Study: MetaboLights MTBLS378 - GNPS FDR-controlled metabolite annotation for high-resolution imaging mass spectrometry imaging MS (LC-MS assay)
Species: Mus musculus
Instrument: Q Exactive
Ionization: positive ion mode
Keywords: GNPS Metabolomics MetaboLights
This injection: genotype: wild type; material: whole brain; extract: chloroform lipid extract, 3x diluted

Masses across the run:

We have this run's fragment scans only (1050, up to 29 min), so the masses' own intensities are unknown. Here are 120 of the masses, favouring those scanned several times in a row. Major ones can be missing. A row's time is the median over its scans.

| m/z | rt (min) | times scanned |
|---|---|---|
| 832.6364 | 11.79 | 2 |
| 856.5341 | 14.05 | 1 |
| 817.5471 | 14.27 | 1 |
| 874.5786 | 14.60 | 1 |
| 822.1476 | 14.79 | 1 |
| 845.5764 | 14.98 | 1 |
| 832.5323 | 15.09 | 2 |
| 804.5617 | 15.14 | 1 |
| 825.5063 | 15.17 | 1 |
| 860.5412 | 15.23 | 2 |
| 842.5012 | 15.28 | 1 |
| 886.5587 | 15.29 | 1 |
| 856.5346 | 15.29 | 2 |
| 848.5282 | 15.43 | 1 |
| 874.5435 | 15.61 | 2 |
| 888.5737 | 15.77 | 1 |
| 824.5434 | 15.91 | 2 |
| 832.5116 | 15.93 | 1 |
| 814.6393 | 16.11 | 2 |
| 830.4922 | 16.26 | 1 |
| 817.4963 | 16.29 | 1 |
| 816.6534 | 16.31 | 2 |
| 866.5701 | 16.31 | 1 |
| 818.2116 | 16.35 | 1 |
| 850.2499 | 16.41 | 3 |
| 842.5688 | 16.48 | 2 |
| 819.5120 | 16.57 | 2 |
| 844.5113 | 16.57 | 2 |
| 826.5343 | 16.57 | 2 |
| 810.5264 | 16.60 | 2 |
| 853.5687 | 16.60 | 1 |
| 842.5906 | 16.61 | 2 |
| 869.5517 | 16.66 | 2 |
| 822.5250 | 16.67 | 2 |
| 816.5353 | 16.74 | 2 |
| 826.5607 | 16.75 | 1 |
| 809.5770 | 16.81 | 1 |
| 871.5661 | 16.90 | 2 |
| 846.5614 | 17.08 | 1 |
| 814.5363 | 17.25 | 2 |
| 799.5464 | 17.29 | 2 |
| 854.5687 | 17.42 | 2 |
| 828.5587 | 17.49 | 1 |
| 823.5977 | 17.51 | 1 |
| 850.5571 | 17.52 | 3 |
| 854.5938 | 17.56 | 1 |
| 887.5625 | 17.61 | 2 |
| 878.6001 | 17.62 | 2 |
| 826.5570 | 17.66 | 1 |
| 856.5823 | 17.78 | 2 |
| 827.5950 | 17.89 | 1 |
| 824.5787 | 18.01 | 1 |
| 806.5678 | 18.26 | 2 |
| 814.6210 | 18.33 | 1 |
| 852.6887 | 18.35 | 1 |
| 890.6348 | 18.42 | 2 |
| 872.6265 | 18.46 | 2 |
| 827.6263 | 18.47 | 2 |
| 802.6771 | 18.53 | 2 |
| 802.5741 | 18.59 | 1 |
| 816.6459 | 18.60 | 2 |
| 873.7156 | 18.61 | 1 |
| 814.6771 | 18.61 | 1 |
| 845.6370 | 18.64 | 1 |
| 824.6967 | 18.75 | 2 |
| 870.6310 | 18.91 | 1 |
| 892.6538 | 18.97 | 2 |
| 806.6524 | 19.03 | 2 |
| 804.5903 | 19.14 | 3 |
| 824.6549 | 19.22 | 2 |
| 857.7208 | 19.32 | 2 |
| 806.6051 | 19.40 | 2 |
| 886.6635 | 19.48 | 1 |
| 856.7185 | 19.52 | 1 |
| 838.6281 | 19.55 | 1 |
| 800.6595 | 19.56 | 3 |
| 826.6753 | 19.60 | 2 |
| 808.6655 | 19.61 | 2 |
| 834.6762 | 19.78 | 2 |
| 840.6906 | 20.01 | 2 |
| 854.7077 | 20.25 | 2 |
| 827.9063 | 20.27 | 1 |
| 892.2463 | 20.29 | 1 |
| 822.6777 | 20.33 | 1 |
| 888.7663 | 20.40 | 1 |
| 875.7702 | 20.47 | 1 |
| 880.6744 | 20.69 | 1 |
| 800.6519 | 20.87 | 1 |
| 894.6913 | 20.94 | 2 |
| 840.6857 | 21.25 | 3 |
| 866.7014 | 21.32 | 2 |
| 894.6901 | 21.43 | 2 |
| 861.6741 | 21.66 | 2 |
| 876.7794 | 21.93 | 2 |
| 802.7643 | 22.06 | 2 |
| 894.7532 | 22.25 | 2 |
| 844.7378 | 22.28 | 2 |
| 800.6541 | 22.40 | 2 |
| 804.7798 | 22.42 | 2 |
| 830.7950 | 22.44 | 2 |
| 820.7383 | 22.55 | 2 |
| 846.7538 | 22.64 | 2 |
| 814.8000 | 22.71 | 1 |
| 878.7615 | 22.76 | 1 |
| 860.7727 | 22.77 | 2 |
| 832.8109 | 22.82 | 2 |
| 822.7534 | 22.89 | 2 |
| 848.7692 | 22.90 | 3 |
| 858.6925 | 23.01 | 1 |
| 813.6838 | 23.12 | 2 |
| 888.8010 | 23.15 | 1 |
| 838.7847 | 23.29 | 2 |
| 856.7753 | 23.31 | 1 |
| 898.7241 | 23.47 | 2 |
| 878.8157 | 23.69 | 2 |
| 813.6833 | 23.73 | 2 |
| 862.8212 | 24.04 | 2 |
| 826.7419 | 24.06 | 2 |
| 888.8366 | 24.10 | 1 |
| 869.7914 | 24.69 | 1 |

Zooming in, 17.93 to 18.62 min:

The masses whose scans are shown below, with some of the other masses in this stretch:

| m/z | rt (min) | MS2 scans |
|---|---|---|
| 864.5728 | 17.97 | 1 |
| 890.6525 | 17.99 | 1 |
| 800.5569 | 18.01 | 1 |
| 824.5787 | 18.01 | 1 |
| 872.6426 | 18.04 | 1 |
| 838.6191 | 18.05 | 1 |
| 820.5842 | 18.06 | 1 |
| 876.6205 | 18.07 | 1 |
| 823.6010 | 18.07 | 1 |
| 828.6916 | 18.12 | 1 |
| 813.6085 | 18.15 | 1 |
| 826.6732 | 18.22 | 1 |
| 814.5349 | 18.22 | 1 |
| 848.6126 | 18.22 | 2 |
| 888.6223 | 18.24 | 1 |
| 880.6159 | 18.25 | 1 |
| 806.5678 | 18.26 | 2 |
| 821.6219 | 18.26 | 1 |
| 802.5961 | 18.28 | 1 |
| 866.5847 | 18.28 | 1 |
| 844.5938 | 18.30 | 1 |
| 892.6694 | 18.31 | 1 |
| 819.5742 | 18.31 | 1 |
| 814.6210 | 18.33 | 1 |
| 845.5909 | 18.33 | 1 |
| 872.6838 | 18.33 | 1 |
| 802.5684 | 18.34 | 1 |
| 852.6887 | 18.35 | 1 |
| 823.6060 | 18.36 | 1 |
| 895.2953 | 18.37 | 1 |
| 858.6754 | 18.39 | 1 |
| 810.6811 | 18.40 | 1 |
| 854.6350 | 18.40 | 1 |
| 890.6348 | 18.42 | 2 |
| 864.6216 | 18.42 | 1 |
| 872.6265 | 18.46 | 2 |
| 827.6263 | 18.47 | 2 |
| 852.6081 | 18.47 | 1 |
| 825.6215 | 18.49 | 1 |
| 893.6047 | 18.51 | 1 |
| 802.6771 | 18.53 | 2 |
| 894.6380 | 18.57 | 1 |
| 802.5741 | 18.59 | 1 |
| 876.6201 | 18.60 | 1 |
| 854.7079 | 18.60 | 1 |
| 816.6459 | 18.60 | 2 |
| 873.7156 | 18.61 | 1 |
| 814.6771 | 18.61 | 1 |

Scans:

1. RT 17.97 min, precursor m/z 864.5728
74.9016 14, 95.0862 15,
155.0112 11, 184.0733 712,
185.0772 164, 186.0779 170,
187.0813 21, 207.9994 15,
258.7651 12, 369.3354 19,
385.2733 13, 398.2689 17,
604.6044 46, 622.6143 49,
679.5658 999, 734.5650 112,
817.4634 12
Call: Fragments are those of a phosphatidylserine. Mass fits PS 42:6, C48H82NO10P, as [M+H]+. Sum composition; the individual chains are not resolved.

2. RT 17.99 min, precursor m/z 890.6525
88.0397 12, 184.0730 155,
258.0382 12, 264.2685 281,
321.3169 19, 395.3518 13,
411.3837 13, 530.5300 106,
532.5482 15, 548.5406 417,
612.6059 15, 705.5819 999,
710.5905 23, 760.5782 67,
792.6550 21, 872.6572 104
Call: Ion formula probably C48H92NO13+.

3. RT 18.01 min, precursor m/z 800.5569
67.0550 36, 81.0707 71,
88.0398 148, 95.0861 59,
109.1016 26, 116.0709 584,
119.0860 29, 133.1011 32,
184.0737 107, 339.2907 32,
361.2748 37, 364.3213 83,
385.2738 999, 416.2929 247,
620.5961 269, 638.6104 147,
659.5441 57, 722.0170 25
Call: Ion formula probably C47H79NO7P+. Confidence 0.58.

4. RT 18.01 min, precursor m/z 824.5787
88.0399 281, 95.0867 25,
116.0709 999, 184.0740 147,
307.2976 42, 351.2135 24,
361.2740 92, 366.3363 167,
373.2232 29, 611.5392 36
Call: C46H83NO9P+; most likely C46H82NO9P as [M+H]+. No structure assigned. Confidence 0.72. Class: Glycerophospholipids.

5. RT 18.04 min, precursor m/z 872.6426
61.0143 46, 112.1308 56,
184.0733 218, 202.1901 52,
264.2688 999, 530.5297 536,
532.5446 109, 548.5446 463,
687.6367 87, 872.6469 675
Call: A weak lead: Hex2Cer 36:1;O2, C48H91NO13, [M+H-H2O]+. Confidence 0.53.

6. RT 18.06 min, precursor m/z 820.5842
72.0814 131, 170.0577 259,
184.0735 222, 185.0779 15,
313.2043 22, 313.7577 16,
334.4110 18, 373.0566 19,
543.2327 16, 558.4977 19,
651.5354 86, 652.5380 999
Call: C47H83NO8P+; most likely C47H82NO8P as [M+H]+. No structure assigned. Confidence 0.98.
Chance of each structure for C47H82NO8P [M+H]+:
- CCC=CCC=CCC=CCC=CCC=CCC=CCCC(=O)OC(COC(=O)CCCCCCCCCCCCCCCCC)COP(=O)(O)OCCN(C)C, p=7%
- CCC=CCC=CCC=CCC=CCC=CCC=CCCC(=O)OCC(COP(=O)(O)OCCN(C)C)OC(=O)CCCCCCCCCCCCCCCCC, p=6%
- CCC=CCC=CCC=CCC=CCCCCCCC(=O)OC(COC(=O)CCCCCCCCCC=CCC=CCCCCC)COP(=O)(O)OCCN(C)C, p=4%
- not listed, p=83%

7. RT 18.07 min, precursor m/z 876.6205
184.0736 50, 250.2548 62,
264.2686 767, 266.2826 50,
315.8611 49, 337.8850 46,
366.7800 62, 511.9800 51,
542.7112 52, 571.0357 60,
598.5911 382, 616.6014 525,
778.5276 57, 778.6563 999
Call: C47H90NO11S+; most likely C47H89NO11S as [M+H]+. No structure assigned. Confidence 0.91. Class: Sphingolipids.

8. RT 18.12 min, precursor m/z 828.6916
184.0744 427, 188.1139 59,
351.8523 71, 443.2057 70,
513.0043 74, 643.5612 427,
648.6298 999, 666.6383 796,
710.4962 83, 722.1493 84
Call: Losses from the precursor: C6H10O5 to 666.6383, C6H12O6 to 648.6298.

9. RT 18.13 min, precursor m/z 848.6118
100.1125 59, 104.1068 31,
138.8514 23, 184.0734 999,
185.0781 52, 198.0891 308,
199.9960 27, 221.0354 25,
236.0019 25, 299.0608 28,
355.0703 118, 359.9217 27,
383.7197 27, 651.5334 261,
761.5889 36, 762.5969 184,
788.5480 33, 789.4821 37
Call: Precursor ion composition C49H87NO8P+; no structure assigned.

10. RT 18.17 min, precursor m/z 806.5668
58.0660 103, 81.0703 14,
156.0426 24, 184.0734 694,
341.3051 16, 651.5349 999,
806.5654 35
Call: Lipid: PC 38:6 (C46H80NO8P, [M+H]+).

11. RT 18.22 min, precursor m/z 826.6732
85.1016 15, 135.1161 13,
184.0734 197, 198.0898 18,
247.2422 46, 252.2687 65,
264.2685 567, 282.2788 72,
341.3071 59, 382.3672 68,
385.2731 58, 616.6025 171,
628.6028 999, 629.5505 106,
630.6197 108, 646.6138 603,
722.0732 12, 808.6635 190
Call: C48H92NO9+; most likely C48H91NO9 as [M+H]+. No structure assigned. Confidence 0.93.

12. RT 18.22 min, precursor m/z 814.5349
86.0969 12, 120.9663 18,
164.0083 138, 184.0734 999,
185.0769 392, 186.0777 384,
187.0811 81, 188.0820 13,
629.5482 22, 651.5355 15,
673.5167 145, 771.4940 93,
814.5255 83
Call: Ion formula probably C45H78NNaO8P+. Confidence 0.78. Class: Glycerophospholipids.

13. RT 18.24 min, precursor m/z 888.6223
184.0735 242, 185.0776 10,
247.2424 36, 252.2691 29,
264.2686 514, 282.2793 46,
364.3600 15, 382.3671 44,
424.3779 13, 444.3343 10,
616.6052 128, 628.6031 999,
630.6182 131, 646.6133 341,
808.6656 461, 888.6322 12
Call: A weak lead: SHexCer 42:3;O2, C48H89NO11S, [M+H]+. Confidence 0.58.

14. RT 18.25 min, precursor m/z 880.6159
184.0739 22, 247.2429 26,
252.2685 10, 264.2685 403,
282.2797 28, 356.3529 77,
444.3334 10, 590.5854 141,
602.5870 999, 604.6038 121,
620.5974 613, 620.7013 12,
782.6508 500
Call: C46H90NO12S+; most likely C46H89NO12S as [M+H]+. No structure assigned. Confidence 0.93. Class: Sphingolipids.

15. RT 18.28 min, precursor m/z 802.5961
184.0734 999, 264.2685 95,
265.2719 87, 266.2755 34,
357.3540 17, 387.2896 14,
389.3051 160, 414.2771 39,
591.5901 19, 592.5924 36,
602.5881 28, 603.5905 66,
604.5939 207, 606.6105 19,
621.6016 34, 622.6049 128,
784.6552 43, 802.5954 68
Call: Ion formula probably C44H85NO9P+. Confidence 0.58.

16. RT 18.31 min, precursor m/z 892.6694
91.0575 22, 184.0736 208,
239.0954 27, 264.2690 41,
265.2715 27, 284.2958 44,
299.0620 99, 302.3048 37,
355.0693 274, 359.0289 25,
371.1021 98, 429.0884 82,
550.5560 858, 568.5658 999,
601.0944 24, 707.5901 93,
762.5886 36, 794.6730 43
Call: A weak lead: Hex2Cer 36:0;O2, C48H93NO13, [M+H]+. Confidence 0.53.

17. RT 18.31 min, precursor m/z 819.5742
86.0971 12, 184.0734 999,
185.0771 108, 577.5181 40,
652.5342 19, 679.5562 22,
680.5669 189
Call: Likely the lipid PE 42:7 (C47H80NO8P, [M+H]+). The selected precursor is its M+1 isotope peak. Confidence 0.85.

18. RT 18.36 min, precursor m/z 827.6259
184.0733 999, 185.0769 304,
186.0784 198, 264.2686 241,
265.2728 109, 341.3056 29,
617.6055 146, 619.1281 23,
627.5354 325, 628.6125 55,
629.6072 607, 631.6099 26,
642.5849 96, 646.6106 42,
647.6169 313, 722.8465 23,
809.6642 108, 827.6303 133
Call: Likely the lipid PC 38:4 (C46H84NO8P, [M+NH4]+). Confidence 0.76.

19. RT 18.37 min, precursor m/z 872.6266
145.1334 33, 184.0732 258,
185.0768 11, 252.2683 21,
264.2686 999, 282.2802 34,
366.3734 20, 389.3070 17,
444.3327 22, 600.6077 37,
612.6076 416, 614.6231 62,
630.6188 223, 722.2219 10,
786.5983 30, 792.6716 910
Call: Ion formula probably C48H90NO10S+. Confidence 0.62.

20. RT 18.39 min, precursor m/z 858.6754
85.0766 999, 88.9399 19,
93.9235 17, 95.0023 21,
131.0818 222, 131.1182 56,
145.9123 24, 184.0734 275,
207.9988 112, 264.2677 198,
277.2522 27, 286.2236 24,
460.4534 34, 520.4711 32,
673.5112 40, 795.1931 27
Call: By mass alone: 131.1182 C6H15N2O+, 131.0818 C5H11N2O2+.

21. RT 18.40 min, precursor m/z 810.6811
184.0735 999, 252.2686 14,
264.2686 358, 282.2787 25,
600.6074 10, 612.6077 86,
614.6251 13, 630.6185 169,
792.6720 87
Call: [M+H]+ of HexCer 18:1;O2/24:1, C48H91NO8 (rule-based lipid annotation). Double-bond positions are not determined.

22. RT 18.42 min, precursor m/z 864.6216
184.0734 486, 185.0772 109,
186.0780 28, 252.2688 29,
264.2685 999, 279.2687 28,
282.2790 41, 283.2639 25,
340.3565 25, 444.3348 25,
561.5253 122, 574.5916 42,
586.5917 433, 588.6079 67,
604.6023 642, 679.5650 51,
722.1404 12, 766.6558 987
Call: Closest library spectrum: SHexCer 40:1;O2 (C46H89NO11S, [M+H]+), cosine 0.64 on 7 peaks; too weak to name it. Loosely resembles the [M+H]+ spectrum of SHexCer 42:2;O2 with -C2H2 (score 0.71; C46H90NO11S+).

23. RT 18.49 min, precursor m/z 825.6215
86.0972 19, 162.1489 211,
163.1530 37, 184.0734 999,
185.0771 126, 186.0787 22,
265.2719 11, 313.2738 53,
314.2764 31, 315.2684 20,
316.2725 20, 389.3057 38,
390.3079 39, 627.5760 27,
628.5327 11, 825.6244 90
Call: Ion formula probably C47H87NO8P+.

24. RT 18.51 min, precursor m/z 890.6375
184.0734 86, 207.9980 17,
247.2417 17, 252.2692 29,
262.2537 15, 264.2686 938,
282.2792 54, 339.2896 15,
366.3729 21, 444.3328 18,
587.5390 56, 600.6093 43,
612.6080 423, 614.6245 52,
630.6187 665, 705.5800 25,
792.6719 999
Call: Likely the lipid SHexCer 42:2;O2 (C48H91NO11S, [M+H]+). Confidence 0.73.

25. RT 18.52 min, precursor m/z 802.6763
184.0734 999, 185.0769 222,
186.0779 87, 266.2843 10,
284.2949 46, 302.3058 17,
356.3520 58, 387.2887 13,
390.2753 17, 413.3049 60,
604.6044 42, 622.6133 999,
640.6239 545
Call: Losses from the precursor: C6H10O5 to 640.6239, C6H12O6 to 622.6133.

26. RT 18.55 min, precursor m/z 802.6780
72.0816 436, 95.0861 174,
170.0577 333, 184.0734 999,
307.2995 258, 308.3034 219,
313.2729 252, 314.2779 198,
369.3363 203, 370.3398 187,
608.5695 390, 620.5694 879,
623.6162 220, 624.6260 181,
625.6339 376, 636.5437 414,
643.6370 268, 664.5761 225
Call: No confident match or formula.

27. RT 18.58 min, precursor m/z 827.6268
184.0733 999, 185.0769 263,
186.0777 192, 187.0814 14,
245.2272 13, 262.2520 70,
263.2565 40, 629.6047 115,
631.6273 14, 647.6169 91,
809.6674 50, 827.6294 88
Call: Ion formula probably C46H88N2O8P+. Confidence 0.52.

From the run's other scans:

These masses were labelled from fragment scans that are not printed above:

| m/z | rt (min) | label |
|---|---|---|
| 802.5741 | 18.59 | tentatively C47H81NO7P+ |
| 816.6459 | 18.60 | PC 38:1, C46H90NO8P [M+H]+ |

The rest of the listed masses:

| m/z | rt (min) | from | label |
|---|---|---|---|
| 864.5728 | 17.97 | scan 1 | PS 42:6, C48H82NO10P [M+H]+ |
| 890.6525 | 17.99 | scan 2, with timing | probably [M+H]+ of the molecule that gives 872.6426 (tentatively Hex2Cer 36:1;O2) |
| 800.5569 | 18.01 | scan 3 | tentatively C47H79NO7P+ |
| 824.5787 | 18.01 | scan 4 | probably C46H82NO9P [M+H]+ |
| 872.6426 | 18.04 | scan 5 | tentatively Hex2Cer 36:1;O2, C48H91NO13 [M+H-H2O]+ |
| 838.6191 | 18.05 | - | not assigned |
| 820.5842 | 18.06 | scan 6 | probably C47H82NO8P [M+H]+ |
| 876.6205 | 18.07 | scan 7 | probably C47H89NO11S [M+H]+ |
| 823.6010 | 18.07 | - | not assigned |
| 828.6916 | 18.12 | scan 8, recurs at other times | not assigned (perhaps background, or a peak's tail) |
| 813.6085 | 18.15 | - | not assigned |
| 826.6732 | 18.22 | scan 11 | probably C48H91NO9 [M+H]+ |
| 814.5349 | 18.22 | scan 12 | tentatively C45H78NNaO8P+ |
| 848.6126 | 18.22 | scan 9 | C49H87NO8P+ |
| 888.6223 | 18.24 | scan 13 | tentatively SHexCer 42:3;O2, C48H89NO11S [M+H]+ |
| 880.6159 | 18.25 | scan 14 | probably C46H89NO12S [M+H]+ |
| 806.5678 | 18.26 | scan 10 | PC 38:6, C46H80NO8P [M+H]+ |
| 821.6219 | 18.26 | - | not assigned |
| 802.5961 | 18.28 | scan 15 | tentatively C44H85NO9P+ |
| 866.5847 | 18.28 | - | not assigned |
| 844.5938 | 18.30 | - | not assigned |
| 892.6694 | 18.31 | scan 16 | tentatively Hex2Cer 36:0;O2, C48H93NO13 [M+H]+ |
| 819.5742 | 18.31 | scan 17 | perhaps an isotope peak of C47H81NO8P+ |
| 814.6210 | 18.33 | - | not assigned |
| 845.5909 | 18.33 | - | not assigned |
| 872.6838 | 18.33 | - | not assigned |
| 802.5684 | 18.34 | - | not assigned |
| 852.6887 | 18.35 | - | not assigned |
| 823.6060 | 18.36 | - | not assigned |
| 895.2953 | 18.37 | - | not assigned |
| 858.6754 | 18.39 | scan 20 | not assigned |
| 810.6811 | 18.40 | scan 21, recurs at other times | HexCer 18:1;O2/24:1, C48H91NO8 [M+H]+ (perhaps background, or a peak's tail) |
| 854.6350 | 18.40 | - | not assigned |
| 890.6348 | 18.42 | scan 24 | likely SHexCer 42:2;O2, C48H91NO11S [M+H]+ |
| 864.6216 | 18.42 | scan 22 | not assigned |
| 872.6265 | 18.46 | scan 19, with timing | probably [M+H-H2O]+ of the molecule that gives 890.6348 (likely SHexCer 42:2;O2) |
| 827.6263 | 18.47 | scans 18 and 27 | likely PC 38:4, C46H84NO8P [M+NH4]+ |
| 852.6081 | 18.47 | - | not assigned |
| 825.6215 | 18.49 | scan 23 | perhaps an isotope peak of C47H87NO8P+ |
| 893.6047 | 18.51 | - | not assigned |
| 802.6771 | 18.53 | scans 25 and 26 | not assigned |
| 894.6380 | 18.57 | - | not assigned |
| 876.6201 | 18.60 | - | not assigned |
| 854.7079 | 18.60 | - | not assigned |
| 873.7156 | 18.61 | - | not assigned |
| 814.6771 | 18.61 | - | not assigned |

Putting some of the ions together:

- At 18.04 min, 2 masses probably come from one molecule, tentatively Hex2Cer 36:1;O2 (C48H91NO13): 872.6426 [M+H-H2O]+ and 890.6525 [M+H]+.
- At 18.42 min, 2 masses probably come from one molecule, likely SHexCer 42:2;O2 (C48H91NO11S): 890.6348 [M+H]+ and 872.6265 [M+H-H2O]+.